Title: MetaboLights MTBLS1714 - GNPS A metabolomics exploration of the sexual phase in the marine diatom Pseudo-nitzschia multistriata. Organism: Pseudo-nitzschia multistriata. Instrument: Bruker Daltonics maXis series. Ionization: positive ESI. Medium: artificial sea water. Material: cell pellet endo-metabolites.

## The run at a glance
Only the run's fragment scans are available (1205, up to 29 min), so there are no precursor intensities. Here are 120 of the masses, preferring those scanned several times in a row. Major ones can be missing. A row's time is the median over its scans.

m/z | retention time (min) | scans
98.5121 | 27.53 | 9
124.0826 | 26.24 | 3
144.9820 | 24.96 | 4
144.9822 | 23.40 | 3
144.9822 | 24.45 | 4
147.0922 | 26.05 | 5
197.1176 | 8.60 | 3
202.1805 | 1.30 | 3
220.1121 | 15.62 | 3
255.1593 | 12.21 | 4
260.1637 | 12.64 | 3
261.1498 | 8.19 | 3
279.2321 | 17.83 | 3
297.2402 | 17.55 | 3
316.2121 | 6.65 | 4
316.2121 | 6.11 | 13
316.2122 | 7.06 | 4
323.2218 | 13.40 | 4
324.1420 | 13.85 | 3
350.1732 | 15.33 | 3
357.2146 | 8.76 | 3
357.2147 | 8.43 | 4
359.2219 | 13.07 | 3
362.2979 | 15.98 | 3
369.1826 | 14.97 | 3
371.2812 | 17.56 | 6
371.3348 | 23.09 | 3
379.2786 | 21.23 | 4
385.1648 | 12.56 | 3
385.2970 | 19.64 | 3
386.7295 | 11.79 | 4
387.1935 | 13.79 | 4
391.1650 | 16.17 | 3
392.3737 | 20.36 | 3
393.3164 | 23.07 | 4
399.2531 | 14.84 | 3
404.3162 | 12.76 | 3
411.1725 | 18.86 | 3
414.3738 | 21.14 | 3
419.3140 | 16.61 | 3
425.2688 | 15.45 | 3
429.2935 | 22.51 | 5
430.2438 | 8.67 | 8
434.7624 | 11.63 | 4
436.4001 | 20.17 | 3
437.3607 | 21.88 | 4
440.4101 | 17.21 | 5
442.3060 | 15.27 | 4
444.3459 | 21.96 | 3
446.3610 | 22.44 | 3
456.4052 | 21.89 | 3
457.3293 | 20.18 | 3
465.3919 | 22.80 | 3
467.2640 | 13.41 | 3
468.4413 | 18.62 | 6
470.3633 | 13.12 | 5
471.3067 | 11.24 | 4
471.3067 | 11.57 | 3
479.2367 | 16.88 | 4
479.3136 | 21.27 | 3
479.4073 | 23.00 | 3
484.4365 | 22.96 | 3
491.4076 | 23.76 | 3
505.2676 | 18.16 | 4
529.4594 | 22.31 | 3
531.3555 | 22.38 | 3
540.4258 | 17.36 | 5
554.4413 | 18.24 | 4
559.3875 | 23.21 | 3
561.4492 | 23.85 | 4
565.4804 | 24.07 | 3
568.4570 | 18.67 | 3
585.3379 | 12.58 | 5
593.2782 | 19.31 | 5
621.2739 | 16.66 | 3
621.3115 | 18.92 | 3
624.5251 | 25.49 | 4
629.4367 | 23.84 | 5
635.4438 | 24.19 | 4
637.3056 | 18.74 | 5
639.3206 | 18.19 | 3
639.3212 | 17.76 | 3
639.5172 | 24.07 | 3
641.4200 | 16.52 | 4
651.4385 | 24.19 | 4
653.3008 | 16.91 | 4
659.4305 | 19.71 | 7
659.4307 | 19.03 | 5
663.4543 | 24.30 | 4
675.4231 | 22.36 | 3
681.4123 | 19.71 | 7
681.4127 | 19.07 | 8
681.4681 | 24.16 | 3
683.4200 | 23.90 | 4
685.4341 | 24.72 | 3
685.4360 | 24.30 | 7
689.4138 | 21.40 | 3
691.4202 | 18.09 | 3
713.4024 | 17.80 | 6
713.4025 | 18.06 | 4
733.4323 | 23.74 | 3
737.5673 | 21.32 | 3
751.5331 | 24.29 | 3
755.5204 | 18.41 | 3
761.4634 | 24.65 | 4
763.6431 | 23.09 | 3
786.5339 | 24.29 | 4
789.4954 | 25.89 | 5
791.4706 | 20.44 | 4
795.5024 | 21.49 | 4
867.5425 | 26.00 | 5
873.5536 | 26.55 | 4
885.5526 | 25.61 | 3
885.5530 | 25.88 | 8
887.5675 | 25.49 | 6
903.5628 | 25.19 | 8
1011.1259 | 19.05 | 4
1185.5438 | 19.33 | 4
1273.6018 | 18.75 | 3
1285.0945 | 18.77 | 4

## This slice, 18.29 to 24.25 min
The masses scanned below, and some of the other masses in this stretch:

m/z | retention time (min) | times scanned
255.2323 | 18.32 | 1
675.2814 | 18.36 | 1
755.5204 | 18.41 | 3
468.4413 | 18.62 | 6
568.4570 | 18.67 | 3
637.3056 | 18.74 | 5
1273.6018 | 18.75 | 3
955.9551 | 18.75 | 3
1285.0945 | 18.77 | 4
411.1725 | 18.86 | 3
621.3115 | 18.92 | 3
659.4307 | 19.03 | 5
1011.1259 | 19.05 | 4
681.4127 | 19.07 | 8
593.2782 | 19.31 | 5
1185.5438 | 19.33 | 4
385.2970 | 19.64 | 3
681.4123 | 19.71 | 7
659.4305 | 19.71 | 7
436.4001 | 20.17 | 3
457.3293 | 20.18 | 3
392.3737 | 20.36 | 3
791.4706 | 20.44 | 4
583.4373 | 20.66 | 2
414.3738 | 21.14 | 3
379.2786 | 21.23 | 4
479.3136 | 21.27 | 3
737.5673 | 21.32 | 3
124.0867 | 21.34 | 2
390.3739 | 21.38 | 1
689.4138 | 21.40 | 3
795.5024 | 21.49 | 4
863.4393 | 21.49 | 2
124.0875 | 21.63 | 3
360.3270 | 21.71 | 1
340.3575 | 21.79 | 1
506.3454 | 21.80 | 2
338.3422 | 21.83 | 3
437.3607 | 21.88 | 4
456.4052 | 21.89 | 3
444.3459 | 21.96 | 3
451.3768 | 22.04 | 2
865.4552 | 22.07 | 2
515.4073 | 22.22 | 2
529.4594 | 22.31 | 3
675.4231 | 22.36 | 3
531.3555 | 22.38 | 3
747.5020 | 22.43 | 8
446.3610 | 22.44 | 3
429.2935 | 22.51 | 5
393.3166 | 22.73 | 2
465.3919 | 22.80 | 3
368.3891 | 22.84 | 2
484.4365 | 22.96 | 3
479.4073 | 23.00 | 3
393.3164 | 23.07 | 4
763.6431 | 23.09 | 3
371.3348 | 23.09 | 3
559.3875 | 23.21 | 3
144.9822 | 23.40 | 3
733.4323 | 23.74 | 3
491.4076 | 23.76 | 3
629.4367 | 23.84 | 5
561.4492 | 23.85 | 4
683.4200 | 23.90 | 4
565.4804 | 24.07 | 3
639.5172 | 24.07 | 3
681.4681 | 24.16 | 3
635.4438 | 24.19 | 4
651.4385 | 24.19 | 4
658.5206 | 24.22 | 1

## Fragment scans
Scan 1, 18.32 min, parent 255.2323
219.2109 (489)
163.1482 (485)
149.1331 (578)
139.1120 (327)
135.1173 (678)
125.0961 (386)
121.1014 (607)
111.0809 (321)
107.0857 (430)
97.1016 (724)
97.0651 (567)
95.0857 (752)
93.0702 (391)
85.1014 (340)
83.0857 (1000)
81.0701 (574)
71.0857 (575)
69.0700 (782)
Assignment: Composition C16H31O2+; not identified further. Class: Fatty Acyls.
Annotated peaks: 219.2109 = C16H27+ loss of 2 H2O; 139.1120 = C9H15O+; 135.1173 = C10H15+; 125.0961 = C8H13O+; 121.1014 = C9H13+; 111.0809 = C7H11O+; 107.0857 = C8H11+; 97.1016 = C7H13+; 97.0651 = C6H9O+; 95.0857 = C7H11+; 93.0702 = C7H9+; 85.1014 = C6H13+; 83.0857 = C6H11+; 81.0701 = C6H9+; 71.0857 = C5H11+; 69.0700 = C5H9+

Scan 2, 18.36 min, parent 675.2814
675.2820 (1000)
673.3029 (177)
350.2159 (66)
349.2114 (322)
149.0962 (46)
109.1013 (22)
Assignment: By mass alone: 149.0962 C10H13O+, 109.1013 C8H13+. No confident formula. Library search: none.

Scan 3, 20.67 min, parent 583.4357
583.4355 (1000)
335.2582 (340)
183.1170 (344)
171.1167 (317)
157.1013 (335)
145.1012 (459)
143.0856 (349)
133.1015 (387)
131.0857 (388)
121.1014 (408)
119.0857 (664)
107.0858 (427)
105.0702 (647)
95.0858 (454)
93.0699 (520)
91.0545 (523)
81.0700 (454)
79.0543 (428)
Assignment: Precursor ion composition C37H59O5+; no structure assigned.
Annotated peaks: 583.4355 = precursor; 335.2582 = C21H35O3+; 183.1170 = C14H15+; 171.1167 = C13H15+; 157.1013 = C12H13+; 145.1012 = C11H13+; 143.0856 = C11H11+; 133.1015 = C10H13+; 131.0857 = C10H11+; 121.1014 = C9H13+; 119.0857 = C9H11+; 107.0858 = C8H11+; 105.0702 = C8H9+; 95.0858 = C7H11+; 93.0699 = C7H9+; 91.0545 = C7H7+; 81.0700 = C6H9+; 79.0543 = C6H7+

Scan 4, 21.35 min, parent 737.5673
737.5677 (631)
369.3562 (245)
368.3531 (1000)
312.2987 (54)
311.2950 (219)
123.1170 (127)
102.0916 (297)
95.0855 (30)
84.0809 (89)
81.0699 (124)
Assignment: By mass alone: 123.1170 C9H15+, 102.0916 C5H12NO+, 84.0809 C5H10N+, 81.0699 C6H9+. No confident formula. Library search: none.

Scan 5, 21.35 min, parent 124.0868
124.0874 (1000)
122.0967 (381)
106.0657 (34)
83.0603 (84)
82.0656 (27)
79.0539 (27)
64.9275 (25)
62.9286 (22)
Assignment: Best ion formula, uncertain: C6H10N3+.

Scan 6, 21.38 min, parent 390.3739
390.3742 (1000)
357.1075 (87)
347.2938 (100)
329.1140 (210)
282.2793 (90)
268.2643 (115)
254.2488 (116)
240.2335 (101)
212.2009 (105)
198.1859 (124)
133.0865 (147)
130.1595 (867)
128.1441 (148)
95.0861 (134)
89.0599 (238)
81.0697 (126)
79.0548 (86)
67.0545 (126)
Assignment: Ion C26H48NO+, likely [M+H]+ of C26H47NO; structure open.
Chance of each structure for C26H47NO [M+H]+: N-octyloctadeca-9,12,15-trienamide, CCC=CCC=CCC=CCCCCCCCC(=O)NCCCCCCCC 44%; CCC=CCC=CCC=CCCCCCCCC(=O)N(CCCC)CCCC (in silico) 3%; other 53%
Annotated peaks: 390.3742 = precursor; 282.2793 = C18H36NO+; 268.2643 = C17H34NO+; 254.2488 = C16H32NO+; 240.2335 = C15H30NO+; 212.2009 = C13H26NO+; 198.1859 = C12H24NO+; 130.1595 = C8H20N+; 128.1441 = C8H18N+; 95.0861 = C7H11+; 81.0697 = C6H9+; 79.0548 = C6H7+; 67.0545 = C5H7+

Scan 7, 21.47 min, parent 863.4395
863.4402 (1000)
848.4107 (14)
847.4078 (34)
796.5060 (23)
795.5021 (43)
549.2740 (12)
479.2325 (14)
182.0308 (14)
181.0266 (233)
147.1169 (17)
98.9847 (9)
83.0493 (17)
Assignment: By mass alone: 147.1169 C11H15+, 83.0493 C5H7O+. No confident formula. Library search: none.

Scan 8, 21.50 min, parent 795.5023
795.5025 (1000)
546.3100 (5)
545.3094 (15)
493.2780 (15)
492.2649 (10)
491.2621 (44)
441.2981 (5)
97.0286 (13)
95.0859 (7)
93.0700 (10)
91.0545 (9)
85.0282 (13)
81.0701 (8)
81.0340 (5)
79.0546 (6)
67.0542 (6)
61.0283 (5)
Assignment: By mass alone: 97.0286 C5H5O2+, 95.0859 C7H11+, 93.0700 C7H9+, 91.0545 C7H7+, 85.0282 C4H5O2+, 81.0701 C6H9+, 81.0340 C5H5O+, 79.0546 C6H7+, 67.0542 C5H7+, 61.0283 C2H5O2+. Often a marker: 91.0545 (benzyl or tropylium); isomers are possible. No confident formula. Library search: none.

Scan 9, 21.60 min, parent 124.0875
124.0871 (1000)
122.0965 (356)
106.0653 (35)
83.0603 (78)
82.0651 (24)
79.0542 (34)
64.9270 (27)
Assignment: Best ion formula, uncertain: C6H10N3+.

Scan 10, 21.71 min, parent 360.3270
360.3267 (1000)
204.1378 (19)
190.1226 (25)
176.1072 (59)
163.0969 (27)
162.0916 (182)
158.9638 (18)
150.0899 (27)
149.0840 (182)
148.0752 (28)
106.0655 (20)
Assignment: Best ion formula, uncertain: C24H42NO+.
Annotated peaks: 360.3267 = precursor; 204.1378 = C13H18NO+; 190.1226 = C12H16NO+; 176.1072 = C11H14NO+; 162.0916 = C10H12NO+; 149.0840 = C9H11NO+•; 148.0752 = C9H10NO+; 106.0655 = C7H8N+

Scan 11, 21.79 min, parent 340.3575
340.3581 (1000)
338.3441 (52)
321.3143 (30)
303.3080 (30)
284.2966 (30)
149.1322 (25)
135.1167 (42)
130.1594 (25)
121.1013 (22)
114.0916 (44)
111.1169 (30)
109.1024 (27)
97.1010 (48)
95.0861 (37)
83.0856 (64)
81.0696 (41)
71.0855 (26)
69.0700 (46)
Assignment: Ion C22H46NO+, likely [M+H]+ of C22H45NO; structure open. Class: Fatty Acyls.
Chance of each structure for C22H45NO [M+H]+: N,N-dibutyltetradecanamide, CCCCCCCCCCCCCC(=O)N(CCCC)CCCC 11%; Docosanamide, CCCCCCCCCCCCCCCCCCCCCC(N)=O 3%; other 86%
Annotated peaks: 340.3581 = precursor; 149.1322 = C11H17+; 135.1167 = C10H15+; 130.1594 = C8H20N+; 121.1013 = C9H13+; 114.0916 = C6H12NO+; 111.1169 = C8H15+; 97.1010 = C7H13+; 95.0861 = C7H11+; 83.0856 = C6H11+; 81.0696 = C6H9+; 71.0855 = C5H11+; 69.0700 = C5H9+

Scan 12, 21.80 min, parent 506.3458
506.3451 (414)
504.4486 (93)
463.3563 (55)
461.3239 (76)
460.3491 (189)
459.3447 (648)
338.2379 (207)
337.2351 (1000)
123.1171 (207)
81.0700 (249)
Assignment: Best ion formula, uncertain: C27H49NNaO6+.
Annotated peaks: 506.3451 = precursor; 461.3239 = C26H46NaO5+ loss of CH3NO; 337.2351 = C18H34NaO4+; 123.1171 = C9H15+; 81.0700 = C6H9+

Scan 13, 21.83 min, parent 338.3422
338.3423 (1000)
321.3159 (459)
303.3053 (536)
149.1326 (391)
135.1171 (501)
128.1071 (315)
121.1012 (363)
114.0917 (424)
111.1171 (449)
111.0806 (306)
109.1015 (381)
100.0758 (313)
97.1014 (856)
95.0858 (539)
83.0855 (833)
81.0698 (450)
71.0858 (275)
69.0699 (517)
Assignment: Ion C22H44NO+, likely [M+H]+ of C22H43NO; structure open.
Annotated peaks: 338.3423 = precursor; 321.3159 = C22H41O+ loss of NH3; 303.3053 = C22H39+ loss of H2O + NH3; 149.1326 = C11H17+; 135.1171 = C10H15+; 128.1071 = C7H14NO+; 121.1012 = C9H13+; 114.0917 = C6H12NO+; 111.1171 = C8H15+; 111.0806 = C7H11O+; 109.1015 = C8H13+; 100.0758 = C5H10NO+; 97.1014 = C7H13+; 95.0858 = C7H11+; 83.0855 = C6H11+; 81.0698 = C6H9+; 71.0858 = C5H11+; 69.0699 = C5H9+

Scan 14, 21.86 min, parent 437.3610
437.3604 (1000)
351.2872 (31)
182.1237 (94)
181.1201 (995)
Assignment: Ion C25H50NaO4+, likely [M+Na]+ of C25H50O4; structure open.
Annotated peaks: 437.3604 = precursor; 181.1201 = C9H18NaO2+

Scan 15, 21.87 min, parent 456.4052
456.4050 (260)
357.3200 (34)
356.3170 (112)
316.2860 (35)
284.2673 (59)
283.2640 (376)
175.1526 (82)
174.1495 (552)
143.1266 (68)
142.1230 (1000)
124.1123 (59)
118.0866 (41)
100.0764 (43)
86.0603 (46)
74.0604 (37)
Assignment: Best ion formula, uncertain: C27H54NO4+.
Annotated peaks: 456.4050 = precursor; 356.3170 = C21H42NO3+; 283.2640 = C18H35O2+; 174.1495 = C9H20NO2+; 142.1230 = C8H16NO+; 124.1123 = C8H14N+; 118.0866 = C5H12NO2+; 100.0764 = C5H10NO+; 86.0603 = C4H8NO+

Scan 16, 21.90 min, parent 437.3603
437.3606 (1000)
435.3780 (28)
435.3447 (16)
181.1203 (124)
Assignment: Best ion formula, uncertain: C25H50NaO4+.
Annotated peaks: 437.3606 = precursor; 181.1203 = C9H18NaO2+

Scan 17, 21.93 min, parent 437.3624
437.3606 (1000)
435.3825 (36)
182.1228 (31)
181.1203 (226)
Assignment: Ion C25H50NaO4+, likely [M+Na]+ of C25H50O4; structure open.
Annotated peaks: 437.3606 = precursor; 181.1203 = C9H18NaO2+

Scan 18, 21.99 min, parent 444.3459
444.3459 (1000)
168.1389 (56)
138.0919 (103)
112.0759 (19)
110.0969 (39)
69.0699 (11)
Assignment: By mass alone: 168.1389 C10H18NO+, 138.0919 C8H12NO+, 112.0759 C6H10NO+, 110.0969 C7H12N+, 69.0699 C5H9+. Ranked ion formulas (unconfirmed): C28H46NO3+ 0.49. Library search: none.

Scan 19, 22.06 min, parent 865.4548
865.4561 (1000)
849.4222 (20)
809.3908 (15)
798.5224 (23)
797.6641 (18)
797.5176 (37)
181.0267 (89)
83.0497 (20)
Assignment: Precursor loses C4H8 to 809.3908. By mass alone: 83.0497 C5H7O+. No confident formula. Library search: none.

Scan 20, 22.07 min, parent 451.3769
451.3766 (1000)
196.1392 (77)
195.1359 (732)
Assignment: Ion C26H52NaO4+, likely [M+Na]+ of C26H52O4; structure open.
Annotated peaks: 451.3766 = precursor; 195.1359 = C10H20NaO2+

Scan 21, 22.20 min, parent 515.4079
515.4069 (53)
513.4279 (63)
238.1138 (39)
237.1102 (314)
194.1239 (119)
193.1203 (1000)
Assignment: Ranked ion formulas (unconfirmed): C31H56NaO4+ 0.10. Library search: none.

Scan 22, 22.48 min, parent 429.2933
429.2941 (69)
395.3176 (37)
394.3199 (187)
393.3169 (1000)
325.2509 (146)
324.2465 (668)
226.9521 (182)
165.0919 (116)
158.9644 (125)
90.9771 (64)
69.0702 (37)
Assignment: Precursor loses HCl to 393.3169. By mass alone: 165.0919 C10H13O2+. No confident formula. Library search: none.

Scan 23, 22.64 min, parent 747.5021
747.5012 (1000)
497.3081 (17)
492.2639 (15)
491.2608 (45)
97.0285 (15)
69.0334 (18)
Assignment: Best ion formula, uncertain: C41H72NaO10+.
Annotated peaks: 747.5012 = precursor; 497.3081 = C25H46NaO8+; 491.2608 = C25H40NaO8+; 97.0285 = C5H5O2+; 69.0334 = C4H5O+

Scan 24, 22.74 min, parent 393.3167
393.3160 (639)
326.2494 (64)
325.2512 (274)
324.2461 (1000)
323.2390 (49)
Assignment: Ranked ion formulas (unconfirmed): C28H41O+ 0.31. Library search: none.

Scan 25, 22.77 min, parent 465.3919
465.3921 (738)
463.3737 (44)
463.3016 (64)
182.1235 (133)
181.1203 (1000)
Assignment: Best ion formula, uncertain: C27H54NaO4+.
Annotated peaks: 465.3921 = precursor; 181.1203 = C9H18NaO2+

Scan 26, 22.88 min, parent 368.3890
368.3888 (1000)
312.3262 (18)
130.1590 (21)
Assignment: Ion C24H50NO+, likely [M+H]+ of C24H49NO; structure open. Class: Fatty Acyls.
Chance of each structure for C24H49NO [M+H]+: N,N-dibutylhexadecanamide, CCCCCCCCCCCCCCCC(=O)N(CCCC)CCCC 39%; CCCCCCCCCCCCCCCC(=O)N(CC(C)C)CC(C)C (in silico) 7%; other 54%
Annotated peaks: 368.3888 = precursor; 312.3262 = C20H42NO+ loss of C4H8; 130.1590 = C8H20N+

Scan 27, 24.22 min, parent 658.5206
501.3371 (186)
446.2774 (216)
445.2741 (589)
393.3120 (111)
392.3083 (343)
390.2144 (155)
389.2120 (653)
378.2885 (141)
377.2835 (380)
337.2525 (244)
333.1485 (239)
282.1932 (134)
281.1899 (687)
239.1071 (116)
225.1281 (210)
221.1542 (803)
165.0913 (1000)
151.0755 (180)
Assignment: Ranked ion formulas (unconfirmed): C44H68NO3+ 0.40. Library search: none.

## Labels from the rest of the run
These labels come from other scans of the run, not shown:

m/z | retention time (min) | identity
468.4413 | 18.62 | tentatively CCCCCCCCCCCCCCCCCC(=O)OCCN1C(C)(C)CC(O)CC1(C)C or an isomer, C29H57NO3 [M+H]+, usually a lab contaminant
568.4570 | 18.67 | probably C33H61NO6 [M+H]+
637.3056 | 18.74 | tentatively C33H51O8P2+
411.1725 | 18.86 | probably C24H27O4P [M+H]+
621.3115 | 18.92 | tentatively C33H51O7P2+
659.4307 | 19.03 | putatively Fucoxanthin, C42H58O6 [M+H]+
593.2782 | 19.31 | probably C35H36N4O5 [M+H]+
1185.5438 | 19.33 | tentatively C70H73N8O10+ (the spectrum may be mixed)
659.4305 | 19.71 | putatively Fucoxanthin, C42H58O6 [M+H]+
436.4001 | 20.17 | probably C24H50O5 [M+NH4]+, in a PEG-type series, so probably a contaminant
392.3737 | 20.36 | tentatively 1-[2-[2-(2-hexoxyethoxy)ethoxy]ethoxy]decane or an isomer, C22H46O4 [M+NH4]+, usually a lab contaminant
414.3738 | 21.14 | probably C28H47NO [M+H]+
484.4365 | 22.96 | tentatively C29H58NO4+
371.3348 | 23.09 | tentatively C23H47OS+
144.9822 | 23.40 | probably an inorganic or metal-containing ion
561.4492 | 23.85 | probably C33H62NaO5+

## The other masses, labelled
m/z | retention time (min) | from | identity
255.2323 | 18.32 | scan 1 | C16H31O2+
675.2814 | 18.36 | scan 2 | unlabelled
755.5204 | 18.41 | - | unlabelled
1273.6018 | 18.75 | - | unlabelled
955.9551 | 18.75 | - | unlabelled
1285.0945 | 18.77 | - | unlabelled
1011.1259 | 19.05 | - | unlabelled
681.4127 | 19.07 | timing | probably [M+Na]+ of the molecule that gives 659.4307 (putatively Fucoxanthin)
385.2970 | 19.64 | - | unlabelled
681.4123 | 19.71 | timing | probably [M+Na]+ of the molecule that gives 659.4305 (putatively Fucoxanthin)
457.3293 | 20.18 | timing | probably [M+K]+ of the molecule that gives 436.4001 (C24H50O5), in a PEG-type series, so probably a contaminant
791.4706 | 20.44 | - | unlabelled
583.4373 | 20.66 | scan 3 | C37H59O5+
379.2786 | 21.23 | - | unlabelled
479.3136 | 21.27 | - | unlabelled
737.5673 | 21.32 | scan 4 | unlabelled
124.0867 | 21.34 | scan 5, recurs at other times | tentatively C6H10N3+ (perhaps background, or a peak's tail)
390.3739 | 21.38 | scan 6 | probably C26H47NO [M+H]+
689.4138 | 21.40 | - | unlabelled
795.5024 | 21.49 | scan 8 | unlabelled
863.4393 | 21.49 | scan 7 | unlabelled
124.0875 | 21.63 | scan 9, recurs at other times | tentatively C6H10N3+ (perhaps background, or a peak's tail)
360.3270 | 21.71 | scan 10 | tentatively C24H42NO+
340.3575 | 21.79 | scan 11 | probably C22H45NO [M+H]+
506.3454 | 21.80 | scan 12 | tentatively C27H49NNaO6+
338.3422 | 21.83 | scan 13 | probably C22H43NO [M+H]+
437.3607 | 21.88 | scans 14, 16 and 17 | probably C25H50O4 [M+Na]+
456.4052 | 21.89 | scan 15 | tentatively C27H54NO4+
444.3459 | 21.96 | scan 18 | unlabelled
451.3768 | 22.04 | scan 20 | probably C26H52O4 [M+Na]+
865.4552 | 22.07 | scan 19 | unlabelled
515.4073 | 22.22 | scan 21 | unlabelled
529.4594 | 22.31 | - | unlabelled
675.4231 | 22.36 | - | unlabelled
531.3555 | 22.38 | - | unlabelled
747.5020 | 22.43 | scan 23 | tentatively C41H72NaO10+
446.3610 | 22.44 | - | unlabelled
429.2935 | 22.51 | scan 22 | unlabelled
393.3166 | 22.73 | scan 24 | unlabelled
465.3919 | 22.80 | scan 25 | tentatively C27H54NaO4+
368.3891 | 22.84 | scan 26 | probably C24H49NO [M+H]+
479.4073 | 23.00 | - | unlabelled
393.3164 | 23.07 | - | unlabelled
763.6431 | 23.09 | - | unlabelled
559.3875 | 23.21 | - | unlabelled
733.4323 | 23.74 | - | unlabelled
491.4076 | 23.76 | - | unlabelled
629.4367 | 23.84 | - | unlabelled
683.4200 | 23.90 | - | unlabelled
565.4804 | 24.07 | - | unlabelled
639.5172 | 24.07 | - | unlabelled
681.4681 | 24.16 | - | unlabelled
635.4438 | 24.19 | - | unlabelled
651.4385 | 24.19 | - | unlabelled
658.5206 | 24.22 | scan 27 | unlabelled

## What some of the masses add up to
- At 19.03 min, 2 masses probably come from one molecule, putatively Fucoxanthin (C42H58O6): 659.4307 [M+H]+ and 681.4127 [M+Na]+.
- At 19.71 min, 2 masses probably come from one molecule, putatively Fucoxanthin (C42H58O6): 659.4305 [M+H]+ and 681.4123 [M+Na]+.
- At 20.17 min, 2 masses probably come from one molecule, C24H50O5, in a PEG-type series, so probably a contaminant: 436.4001 [M+NH4]+ and 457.3293 [M+K]+.